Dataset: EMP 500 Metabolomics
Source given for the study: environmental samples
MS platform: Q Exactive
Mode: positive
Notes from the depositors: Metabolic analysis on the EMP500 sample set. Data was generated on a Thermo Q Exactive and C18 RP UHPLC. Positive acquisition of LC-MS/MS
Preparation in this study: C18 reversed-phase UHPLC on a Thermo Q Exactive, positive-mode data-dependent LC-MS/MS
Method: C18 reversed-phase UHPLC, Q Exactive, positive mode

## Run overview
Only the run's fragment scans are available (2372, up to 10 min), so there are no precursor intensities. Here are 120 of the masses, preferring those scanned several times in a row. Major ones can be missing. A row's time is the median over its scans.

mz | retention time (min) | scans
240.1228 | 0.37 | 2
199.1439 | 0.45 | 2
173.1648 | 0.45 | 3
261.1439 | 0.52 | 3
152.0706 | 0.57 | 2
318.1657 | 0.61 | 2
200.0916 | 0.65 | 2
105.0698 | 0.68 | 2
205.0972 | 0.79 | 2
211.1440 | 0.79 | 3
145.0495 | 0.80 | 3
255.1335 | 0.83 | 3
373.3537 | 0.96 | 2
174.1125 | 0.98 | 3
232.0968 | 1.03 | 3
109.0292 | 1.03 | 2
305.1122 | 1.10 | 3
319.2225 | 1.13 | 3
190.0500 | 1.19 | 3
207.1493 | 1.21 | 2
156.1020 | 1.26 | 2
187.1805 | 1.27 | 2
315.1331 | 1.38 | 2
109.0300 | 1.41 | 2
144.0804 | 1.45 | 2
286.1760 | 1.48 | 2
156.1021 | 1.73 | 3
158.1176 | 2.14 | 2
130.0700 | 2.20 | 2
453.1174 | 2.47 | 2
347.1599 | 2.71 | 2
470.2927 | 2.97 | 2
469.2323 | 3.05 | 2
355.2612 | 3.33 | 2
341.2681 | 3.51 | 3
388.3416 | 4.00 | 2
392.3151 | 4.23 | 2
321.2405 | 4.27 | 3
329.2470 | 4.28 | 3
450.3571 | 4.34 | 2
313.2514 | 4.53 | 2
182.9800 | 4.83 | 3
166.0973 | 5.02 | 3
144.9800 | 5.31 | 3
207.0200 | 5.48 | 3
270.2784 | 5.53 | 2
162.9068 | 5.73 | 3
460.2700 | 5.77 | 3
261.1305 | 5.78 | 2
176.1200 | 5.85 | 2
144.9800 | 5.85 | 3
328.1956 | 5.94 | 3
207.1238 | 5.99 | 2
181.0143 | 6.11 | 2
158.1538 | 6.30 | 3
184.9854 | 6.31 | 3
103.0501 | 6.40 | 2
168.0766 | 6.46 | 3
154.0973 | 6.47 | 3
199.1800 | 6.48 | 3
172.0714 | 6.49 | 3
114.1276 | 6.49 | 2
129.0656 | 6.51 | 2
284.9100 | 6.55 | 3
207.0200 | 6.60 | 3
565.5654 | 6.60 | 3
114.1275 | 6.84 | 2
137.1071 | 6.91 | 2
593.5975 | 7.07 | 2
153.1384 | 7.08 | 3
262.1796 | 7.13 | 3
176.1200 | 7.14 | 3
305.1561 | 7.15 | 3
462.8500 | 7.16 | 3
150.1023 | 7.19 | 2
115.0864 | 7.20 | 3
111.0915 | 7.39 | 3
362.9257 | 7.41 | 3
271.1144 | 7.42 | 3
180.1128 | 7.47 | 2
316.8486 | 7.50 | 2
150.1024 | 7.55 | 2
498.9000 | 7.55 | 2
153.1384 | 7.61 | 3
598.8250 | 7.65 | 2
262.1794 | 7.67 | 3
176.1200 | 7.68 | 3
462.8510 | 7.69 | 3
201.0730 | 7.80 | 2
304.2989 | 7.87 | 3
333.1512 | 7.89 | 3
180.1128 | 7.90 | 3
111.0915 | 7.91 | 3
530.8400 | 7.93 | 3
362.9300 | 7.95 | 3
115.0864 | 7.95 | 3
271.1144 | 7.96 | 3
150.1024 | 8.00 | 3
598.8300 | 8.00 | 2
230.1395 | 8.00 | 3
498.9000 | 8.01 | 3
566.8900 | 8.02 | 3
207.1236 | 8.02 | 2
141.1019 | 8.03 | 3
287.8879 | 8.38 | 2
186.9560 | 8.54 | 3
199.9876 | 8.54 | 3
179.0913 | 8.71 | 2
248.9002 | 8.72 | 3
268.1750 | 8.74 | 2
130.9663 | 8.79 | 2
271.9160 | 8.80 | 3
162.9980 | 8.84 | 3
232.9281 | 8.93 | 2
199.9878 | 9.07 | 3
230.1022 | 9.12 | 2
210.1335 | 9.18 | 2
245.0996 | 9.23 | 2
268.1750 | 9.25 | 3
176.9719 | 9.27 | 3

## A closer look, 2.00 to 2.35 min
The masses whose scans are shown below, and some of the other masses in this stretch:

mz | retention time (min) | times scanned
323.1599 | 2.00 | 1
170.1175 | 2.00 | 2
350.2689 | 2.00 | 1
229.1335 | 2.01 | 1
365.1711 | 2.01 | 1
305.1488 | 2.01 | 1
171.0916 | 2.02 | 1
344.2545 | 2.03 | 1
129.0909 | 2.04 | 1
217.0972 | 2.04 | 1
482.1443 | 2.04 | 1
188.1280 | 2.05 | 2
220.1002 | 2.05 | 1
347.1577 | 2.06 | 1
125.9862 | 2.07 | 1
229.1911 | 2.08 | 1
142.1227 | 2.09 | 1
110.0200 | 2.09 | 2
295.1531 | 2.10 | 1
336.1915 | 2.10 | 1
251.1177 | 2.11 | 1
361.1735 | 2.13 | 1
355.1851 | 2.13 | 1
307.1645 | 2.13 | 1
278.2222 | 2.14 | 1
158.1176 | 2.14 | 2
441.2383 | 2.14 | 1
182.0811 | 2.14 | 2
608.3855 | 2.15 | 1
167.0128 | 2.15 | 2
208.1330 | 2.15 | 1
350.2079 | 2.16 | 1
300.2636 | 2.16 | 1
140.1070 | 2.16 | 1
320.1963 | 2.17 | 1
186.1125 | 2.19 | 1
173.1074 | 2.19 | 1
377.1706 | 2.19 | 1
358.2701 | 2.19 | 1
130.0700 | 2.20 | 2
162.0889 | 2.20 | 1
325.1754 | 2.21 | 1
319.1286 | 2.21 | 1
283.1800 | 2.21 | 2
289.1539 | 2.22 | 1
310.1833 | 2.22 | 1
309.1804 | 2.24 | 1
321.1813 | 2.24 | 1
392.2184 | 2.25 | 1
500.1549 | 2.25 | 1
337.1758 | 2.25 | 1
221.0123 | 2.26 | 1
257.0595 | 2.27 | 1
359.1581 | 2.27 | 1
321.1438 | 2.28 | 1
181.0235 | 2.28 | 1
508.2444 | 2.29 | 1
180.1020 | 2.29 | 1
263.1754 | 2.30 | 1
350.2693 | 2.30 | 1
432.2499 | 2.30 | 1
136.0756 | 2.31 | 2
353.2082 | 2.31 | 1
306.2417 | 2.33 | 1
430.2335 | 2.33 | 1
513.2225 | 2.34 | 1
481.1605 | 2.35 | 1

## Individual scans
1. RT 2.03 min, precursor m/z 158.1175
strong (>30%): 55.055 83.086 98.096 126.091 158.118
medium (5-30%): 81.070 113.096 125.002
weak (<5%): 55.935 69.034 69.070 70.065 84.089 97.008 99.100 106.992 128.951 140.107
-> The ion is C8H16NO2+.
Annotated peaks: m/z 158.118 precursor; m/z 126.091 C7H12NO+; m/z 113.096 C7H13O+; m/z 98.096 C6H12N+; m/z 83.086 C6H11+; m/z 81.070 C6H9+; m/z 55.055 C4H7+

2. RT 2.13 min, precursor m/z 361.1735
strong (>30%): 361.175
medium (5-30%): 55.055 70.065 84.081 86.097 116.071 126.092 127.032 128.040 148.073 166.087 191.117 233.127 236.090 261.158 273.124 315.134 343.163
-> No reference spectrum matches. Ranked ion formulas (unconfirmed): C19H25N2O5+ 0.24. Losses from the precursor: H2O to 343.163. Fragments with one fitting formula: 126.092 C7H12NO+, 116.071 C5H10NO2+, 86.097 C5H12N+, 84.081 C5H10N+, 70.065 C4H8N+, 55.055 C4H7+.

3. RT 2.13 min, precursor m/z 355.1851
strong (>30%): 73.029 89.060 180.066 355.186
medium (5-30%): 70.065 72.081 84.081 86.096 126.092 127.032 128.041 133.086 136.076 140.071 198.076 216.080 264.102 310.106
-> Tentative composition C17H27N2O6+. A better scan would help confirm this.
Annotated peaks: m/z 355.186 precursor; m/z 198.076 C9H12NO4+; m/z 180.066 C9H10NO3+; m/z 140.071 C7H10NO2+; m/z 136.076 C8H10NO+; m/z 133.086 C6H13O3+; m/z 126.092 C7H12NO+; m/z 89.060 C4H9O2+; m/z 86.096 C5H12N+; m/z 84.081 C5H10N+; m/z 73.029 C3H5O2+; m/z 72.081 C4H10N+; m/z 70.065 C4H8N+
Chance of each structure for C17H26N2O6 [M+H]+: 12% CC(C)CC1C(=O)N2CCCC2C2(O)OC(C(=O)O)(C(C)C)C(=O)N12; 5% O=C(O)CCC(CC(=O)C1CCC2CCCCNCC(=O)N21)C(=O)O; 3% NC1CCCCC2CCC(C(=O)CC(CCC(=O)O)C(=O)O)N2C1=O; 80% none of these

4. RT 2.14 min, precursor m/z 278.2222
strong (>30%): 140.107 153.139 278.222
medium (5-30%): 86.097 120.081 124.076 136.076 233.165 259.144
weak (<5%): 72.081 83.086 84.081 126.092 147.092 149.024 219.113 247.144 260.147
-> Tentative composition C16H28N3O+.
Annotated peaks: m/z 278.222 precursor; m/z 233.165 C14H21N2O+; m/z 153.139 C9H17N2+; m/z 147.092 C9H11N2+; m/z 140.107 C8H14NO+; m/z 136.076 C8H10NO+; m/z 126.092 C7H12NO+; m/z 124.076 C7H10NO+; m/z 120.081 C8H10N+; m/z 86.097 C5H12N+; m/z 84.081 C5H10N+; m/z 83.086 C6H11+

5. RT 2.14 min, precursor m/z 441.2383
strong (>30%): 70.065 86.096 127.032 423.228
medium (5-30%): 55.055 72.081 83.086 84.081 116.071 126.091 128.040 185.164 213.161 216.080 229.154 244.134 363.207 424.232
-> Likely formula C25H32N2O5 ([M+H]+, ion C25H33N2O5+).
Annotated peaks: m/z 423.228 C25H31N2O4+; m/z 363.207 C23H27N2O2+; m/z 244.134 C15H18NO2+; m/z 229.154 C11H21N2O3+; m/z 216.080 C16H10N+; m/z 213.161 C11H21N2O2+; m/z 185.164 C10H21N2O+; m/z 126.091 C7H12NO+; m/z 116.071 C5H10NO2+; m/z 86.096 C5H12N+; m/z 84.081 C5H10N+; m/z 83.086 C6H11+; m/z 72.081 C4H10N+; m/z 70.065 C4H8N+; m/z 55.055 C4H7+
Chance of each structure for C25H32N2O5 [M+H]+: 32% Ifetroban, CCCCCNC(=O)c1coc(C2C3CCC(O3)C2Cc2ccccc2CCC(=O)O)n1; 68% none of these

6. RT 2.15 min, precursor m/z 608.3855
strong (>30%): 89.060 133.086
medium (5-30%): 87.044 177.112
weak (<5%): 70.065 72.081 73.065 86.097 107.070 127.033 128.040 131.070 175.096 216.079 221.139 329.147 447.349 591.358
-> Level 3: C26H54O14 | [M+NH4]+ | HO-PEG13-OH or isomer | OCCOCCOCCOCCOCCOCCOCCOCCOCCOCCOCCOCCOCCO.
Annotated peaks: m/z 221.139 C10H21O5+; m/z 177.112 C8H17O4+; m/z 133.086 C6H13O3+; m/z 89.060 C4H9O2+; m/z 87.044 C4H7O2+; m/z 73.065 C4H9O+

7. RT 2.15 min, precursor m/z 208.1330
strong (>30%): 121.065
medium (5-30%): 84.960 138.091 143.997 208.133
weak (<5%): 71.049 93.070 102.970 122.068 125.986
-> The ion is C12H18NO2+.
Annotated peaks: m/z 208.133 precursor; m/z 138.091 C8H12NO+; m/z 121.065 C8H9O+

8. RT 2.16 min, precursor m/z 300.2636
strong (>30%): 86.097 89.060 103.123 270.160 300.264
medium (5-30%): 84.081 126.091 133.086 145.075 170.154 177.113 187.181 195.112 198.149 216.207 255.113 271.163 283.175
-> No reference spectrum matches. No formula scored well. Fragments with one fitting formula: 103.123 C5H15N2+, 89.060 C4H9O2+, 86.097 C5H12N+, 84.081 C5H10N+.

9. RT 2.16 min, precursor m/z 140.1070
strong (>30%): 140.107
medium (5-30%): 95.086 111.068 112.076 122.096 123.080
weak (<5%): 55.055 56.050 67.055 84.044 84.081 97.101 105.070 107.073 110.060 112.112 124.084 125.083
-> The ion is C8H14NO+.
Annotated peaks: m/z 140.107 precursor; m/z 123.080 C8H11O+; m/z 122.096 C8H12N+; m/z 112.112 C7H14N+; m/z 112.076 C6H10NO+; m/z 110.060 C6H8NO+; m/z 105.070 C8H9+; m/z 97.101 C7H13+; m/z 95.086 C7H11+; m/z 84.081 C5H10N+; m/z 84.044 C4H6NO+; m/z 67.055 C5H7+; m/z 56.050 C3H6N+; m/z 55.055 C4H7+

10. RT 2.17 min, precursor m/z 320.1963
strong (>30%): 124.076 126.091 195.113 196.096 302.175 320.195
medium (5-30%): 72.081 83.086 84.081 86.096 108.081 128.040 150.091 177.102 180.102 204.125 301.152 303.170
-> C17H26N3O3+ fits the precursor's mass; [M+H]+ of C17H25N3O3. Structure not assigned.
Annotated peaks: m/z 320.195 precursor; m/z 303.170 C17H23N2O3+; m/z 204.125 C12H16N2O+•; m/z 196.096 C10H14NO3+; m/z 195.113 C10H15N2O2+; m/z 180.102 C10H14NO2+; m/z 177.102 C10H13N2O+; m/z 150.091 C9H12NO+; m/z 126.091 C7H12NO+; m/z 124.076 C7H10NO+; m/z 108.081 C7H10N+; m/z 86.096 C5H12N+; m/z 84.081 C5H10N+; m/z 83.086 C6H11+; m/z 72.081 C4H10N+

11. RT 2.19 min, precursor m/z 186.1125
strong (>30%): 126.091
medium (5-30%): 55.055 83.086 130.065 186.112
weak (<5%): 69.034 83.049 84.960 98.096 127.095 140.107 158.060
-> The ion is C9H16NO3+.
Annotated peaks: m/z 186.112 precursor; m/z 140.107 C8H14NO+; m/z 126.091 C7H12NO+; m/z 98.096 C6H12N+; m/z 83.086 C6H11+; m/z 55.055 C4H7+

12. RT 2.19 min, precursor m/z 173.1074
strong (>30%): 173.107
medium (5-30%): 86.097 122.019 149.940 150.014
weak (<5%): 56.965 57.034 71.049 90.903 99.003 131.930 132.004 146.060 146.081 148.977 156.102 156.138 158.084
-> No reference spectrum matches. No formula scored well.

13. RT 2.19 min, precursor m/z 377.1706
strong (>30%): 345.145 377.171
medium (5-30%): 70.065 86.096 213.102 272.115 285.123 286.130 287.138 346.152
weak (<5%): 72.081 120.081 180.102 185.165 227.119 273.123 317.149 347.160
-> Tentative composition C19H25N2O6+.
Annotated peaks: m/z 377.171 precursor; m/z 347.160 C18H23N2O5+; m/z 346.152 C18H22N2O5+•; m/z 345.145 C18H21N2O5+; m/z 317.149 C17H21N2O4+; m/z 287.138 C16H19N2O3+; m/z 286.130 C16H18N2O3+•; m/z 285.123 C16H17N2O3+; m/z 273.123 C15H17N2O3+; m/z 272.115 C15H16N2O3+•; m/z 227.119 C14H15N2O+; m/z 213.102 C13H13N2O+; m/z 180.102 C10H14NO2+; m/z 120.081 C8H10N+; m/z 86.096 C5H12N+; m/z 72.081 C4H10N+; m/z 70.065 C4H8N+

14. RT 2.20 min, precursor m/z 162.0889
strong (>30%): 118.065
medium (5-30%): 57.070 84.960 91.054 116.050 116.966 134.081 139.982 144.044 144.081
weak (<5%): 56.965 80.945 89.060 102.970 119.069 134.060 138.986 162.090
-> The ion is C8H13NNaO+. This ion alone may not settle the call.

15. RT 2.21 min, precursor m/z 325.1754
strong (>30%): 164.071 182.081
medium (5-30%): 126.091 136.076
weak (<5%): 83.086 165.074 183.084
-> Tentative composition C16H25N2O5+. This spectrum alone may not be enough to confirm it.
Annotated peaks: m/z 182.081 C9H12NO3+; m/z 164.071 C9H10NO2+; m/z 136.076 C8H10NO+; m/z 126.091 C7H12NO+

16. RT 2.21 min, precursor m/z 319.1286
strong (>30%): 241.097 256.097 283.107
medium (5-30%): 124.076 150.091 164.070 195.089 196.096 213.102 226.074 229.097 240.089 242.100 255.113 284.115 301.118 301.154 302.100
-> Likely formula C16H18N2O5 ([M+H]+, ion C16H19N2O5+).
Annotated peaks: m/z 301.118 C16H17N2O4+; m/z 283.107 C16H15N2O3+; m/z 256.097 C15H14NO3+; m/z 255.113 C15H15N2O2+; m/z 241.097 C14H13N2O2+; m/z 229.097 C13H13N2O2+; m/z 226.074 C13H10N2O2+•; m/z 213.102 C13H13N2O+; m/z 196.096 C10H14NO3+; m/z 164.070 C9H10NO2+; m/z 150.091 C9H12NO+; m/z 124.076 C7H10NO+
Chance of each structure for C16H18N2O5 [M+H]+: 19% C=CC1=C(C)C(=O)NC1(O)C=C1NC(=O)C(CCC(=O)O)=C1C; 8% C=CC1=C(C)C(=O)NC1=CC1(O)NC(=O)C(CCC(=O)O)=C1C; 6% C=CC1=C(C)C(O)(C=C2NC(=O)C(CCC(=O)O)=C2C)NC1=O; 67% none of these

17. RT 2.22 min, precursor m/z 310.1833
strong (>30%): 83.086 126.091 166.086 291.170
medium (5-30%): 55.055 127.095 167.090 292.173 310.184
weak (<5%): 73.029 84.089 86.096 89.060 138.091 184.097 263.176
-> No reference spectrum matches. No formula scored well. Fragments with one fitting formula: 83.086 C6H11+, 55.055 C4H7+.

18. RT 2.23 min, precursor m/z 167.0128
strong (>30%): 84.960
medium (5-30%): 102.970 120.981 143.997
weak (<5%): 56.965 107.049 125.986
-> Reads as inorganic or metal-containing ion.

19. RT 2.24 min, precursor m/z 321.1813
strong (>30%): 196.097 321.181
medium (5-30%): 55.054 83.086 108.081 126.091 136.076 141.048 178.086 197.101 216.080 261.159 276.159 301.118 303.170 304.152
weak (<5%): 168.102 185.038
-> Tentative composition C17H25N2O4+.
Annotated peaks: m/z 321.181 precursor; m/z 303.170 C17H23N2O3+; m/z 276.159 C16H22NO3+; m/z 261.159 C15H21N2O2+; m/z 196.097 C10H14NO3+; m/z 178.086 C10H12NO2+; m/z 136.076 C8H10NO+; m/z 126.091 C7H12NO+; m/z 108.081 C7H10N+; m/z 83.086 C6H11+; m/z 55.054 C4H7+

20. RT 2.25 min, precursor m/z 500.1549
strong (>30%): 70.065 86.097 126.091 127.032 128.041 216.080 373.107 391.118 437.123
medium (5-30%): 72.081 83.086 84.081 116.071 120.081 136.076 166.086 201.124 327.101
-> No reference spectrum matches. No formula scored well. Fragments with one fitting formula: 136.076 C8H10NO+, 120.081 C8H10N+, 116.071 C5H10NO2+, 86.097 C5H12N+, 84.081 C5H10N+, 83.086 C6H11+, 72.081 C4H10N+, 70.065 C4H8N+.

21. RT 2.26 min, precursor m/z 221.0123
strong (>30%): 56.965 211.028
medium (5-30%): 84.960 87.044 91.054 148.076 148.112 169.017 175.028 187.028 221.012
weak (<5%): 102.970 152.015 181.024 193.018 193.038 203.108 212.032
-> Likely calcium adduct ion: CaC9H9O4+.

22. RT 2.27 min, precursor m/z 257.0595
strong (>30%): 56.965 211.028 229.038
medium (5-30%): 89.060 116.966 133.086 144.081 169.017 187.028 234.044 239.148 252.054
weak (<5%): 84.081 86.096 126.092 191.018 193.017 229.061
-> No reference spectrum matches. No formula scored well. Fragments with one fitting formula: 89.060 C4H9O2+.

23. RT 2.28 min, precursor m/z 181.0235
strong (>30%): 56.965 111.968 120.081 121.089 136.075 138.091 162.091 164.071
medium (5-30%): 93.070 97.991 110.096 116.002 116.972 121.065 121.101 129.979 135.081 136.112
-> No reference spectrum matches. No formula scored well.

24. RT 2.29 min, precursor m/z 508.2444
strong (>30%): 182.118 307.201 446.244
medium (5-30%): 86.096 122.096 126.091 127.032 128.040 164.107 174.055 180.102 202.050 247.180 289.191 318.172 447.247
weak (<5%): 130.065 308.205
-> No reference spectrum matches. No formula scored well. Fragments with one fitting formula: 122.096 C8H12N+, 86.096 C5H12N+.

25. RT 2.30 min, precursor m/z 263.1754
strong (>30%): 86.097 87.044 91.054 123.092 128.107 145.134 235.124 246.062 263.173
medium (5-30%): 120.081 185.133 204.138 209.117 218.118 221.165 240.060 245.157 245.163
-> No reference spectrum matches. No formula scored well. Losses from the precursor: C2H2O to 221.165, C2H7N to 218.118. Fragments with one fitting formula: 123.092 C7H11N2+, 120.081 C8H10N+, 91.054 C7H7+, 87.044 C4H7O2+, 86.097 C5H12N+.

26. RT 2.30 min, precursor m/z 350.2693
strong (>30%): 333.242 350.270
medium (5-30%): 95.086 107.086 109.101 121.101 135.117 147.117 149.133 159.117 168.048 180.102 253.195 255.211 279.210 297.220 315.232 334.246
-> [M+NH4]+ of C21H32O3; a weak lead is Alfaxalone, CC(=O)C1CCC2C3CCC4CC(O)CCC4(C)C3C(=O)CC12C or something close to it.
Annotated peaks: m/z 350.270 precursor; m/z 333.242 C21H33O3+; m/z 315.232 C21H31O2+; m/z 297.220 C21H29O+; m/z 279.210 C21H27+; m/z 255.211 C19H27+; m/z 253.195 C19H25+; m/z 180.102 C10H14NO2+; m/z 159.117 C12H15+; m/z 149.133 C11H17+; m/z 147.117 C11H15+; m/z 135.117 C10H15+; m/z 121.101 C9H13+; m/z 109.101 C8H13+; m/z 107.086 C8H11+; m/z 95.086 C7H11+
Chance of each structure for C21H32O3 [M+NH4]+: 27% Alfaxalone, CC(=O)C1CCC2C3CCC4CC(O)CCC4(C)C3C(=O)CC12C; 9% CC(=O)C1CCC2C3CCC4CC(O)CCC4(C)C3C3OC3C12C; 7% 17-Hydroxypregnane-3,20-dione, CC(=O)C1(O)CCC2C3CCC4CC(=O)CCC4(C)C3CCC21C; 4% CC(=O)C12OC1CC1C3CCC4CC(O)CCC4(C)C3CCC12C; 53% none of these

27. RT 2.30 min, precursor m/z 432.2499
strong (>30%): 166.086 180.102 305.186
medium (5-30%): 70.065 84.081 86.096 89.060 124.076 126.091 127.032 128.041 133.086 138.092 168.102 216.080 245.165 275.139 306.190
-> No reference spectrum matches. No formula scored well. Fragments with one fitting formula: 138.092 C8H12NO+, 124.076 C7H10NO+, 89.060 C4H9O2+, 86.096 C5H12N+, 84.081 C5H10N+, 70.065 C4H8N+.

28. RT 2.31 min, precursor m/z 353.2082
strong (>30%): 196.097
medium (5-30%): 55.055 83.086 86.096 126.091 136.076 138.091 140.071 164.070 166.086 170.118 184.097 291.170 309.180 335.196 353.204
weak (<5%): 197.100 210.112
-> Likely formula C18H28N2O5 ([M+H]+, ion C18H29N2O5+).
Annotated peaks: m/z 353.204 precursor; m/z 335.196 C18H27N2O4+; m/z 309.180 C16H25N2O4+; m/z 291.170 C16H23N2O3+; m/z 210.112 C11H16NO3+; m/z 196.097 C10H14NO3+; m/z 184.097 C9H14NO3+; m/z 170.118 C9H16NO2+; m/z 166.086 C9H12NO2+; m/z 164.070 C9H10NO2+; m/z 140.071 C7H10NO2+; m/z 138.091 C8H12NO+; m/z 136.076 C8H10NO+; m/z 126.091 C7H12NO+; m/z 86.096 C5H12N+; m/z 83.086 C6H11+; m/z 55.055 C4H7+

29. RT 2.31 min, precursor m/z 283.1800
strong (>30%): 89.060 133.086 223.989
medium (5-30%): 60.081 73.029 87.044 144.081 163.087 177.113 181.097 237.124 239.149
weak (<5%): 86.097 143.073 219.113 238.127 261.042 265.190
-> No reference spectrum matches. No formula scored well. Fragments with one fitting formula: 144.081 C10H10N+, 89.060 C4H9O2+, 73.029 C3H5O2+, 60.081 C3H10N+.

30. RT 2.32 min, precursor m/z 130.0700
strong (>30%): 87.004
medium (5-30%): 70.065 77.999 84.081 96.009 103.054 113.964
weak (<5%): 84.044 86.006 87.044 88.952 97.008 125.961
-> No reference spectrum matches. No formula scored well. Fragments with one fitting formula: 84.081 C5H10N+, 70.065 C4H8N+.

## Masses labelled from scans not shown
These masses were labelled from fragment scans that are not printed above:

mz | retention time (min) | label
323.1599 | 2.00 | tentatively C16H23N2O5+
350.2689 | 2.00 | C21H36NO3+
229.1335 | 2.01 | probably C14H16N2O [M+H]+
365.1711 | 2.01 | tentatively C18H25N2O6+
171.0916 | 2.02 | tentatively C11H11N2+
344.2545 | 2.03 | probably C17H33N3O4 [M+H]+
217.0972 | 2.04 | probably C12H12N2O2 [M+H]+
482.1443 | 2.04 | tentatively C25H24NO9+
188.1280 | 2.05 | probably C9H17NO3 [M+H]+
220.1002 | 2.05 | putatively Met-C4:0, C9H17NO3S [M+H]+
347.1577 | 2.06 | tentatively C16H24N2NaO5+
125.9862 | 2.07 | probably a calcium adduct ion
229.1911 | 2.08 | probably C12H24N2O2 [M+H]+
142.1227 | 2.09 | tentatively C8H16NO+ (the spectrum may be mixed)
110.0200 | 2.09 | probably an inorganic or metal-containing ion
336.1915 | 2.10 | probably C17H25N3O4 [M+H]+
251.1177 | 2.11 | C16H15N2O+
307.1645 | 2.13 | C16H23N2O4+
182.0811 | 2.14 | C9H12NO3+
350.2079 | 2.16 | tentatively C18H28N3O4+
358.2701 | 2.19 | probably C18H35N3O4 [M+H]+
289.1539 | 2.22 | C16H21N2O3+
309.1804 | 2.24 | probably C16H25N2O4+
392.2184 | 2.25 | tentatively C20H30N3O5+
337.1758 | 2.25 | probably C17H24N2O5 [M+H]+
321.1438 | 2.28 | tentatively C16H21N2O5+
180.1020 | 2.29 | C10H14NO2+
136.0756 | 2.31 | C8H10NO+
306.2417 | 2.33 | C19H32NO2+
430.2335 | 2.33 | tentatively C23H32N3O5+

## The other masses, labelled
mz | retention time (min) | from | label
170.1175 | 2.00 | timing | probably [M+H-H2O]+ of the molecule that gives 188.1280 (C9H17NO3)
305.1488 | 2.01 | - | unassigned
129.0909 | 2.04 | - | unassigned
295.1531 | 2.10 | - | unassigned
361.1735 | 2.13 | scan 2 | unassigned
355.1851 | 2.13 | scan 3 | tentatively C17H27N2O6+
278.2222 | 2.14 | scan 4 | tentatively C16H28N3O+
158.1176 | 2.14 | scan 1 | C8H16NO2+
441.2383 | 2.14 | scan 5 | probably C25H32N2O5 [M+H]+
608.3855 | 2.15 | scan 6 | tentatively HO-PEG13-OH or an isomer, C26H54O14 [M+NH4]+, usually a lab contaminant
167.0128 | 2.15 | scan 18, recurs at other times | probably an inorganic or metal-containing ion (perhaps background, or a peak's tail)
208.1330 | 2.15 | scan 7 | C12H18NO2+
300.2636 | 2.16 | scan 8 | unassigned
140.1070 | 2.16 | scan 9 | C8H14NO+
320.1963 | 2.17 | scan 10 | probably C17H25N3O3 [M+H]+
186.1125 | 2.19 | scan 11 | C9H16NO3+
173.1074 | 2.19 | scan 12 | unassigned
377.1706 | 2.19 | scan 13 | tentatively C19H25N2O6+
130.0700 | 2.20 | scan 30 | unassigned
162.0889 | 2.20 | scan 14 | probably C8H13NNaO+
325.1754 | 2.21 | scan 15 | tentatively C16H25N2O5+
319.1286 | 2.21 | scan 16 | probably C16H18N2O5 [M+H]+
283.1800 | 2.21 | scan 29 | unassigned
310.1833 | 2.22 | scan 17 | unassigned
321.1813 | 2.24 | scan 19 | tentatively C17H25N2O4+
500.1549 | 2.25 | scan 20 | unassigned
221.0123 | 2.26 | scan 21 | probably a calcium adduct ion
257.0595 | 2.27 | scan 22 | unassigned
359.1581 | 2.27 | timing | probably [M+Na]+ of the molecule that gives 337.1758 (C17H24N2O5)
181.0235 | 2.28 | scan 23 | unassigned
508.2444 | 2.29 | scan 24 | unassigned
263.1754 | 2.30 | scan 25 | unassigned
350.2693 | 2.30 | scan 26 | tentatively Alfaxalone or an isomer, C21H32O3 [M+NH4]+
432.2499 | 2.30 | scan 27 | unassigned
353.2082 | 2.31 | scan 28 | probably C18H28N2O5 [M+H]+
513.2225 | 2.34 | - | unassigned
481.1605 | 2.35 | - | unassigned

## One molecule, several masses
- At 2.05 min, 2 masses probably come from one molecule, C9H17NO3: 188.1280 [M+H]+ and 170.1175 [M+H-H2O]+.
- At 2.25 min, 2 masses probably come from one molecule, C17H24N2O5: 337.1758 [M+H]+ and 359.1581 [M+Na]+.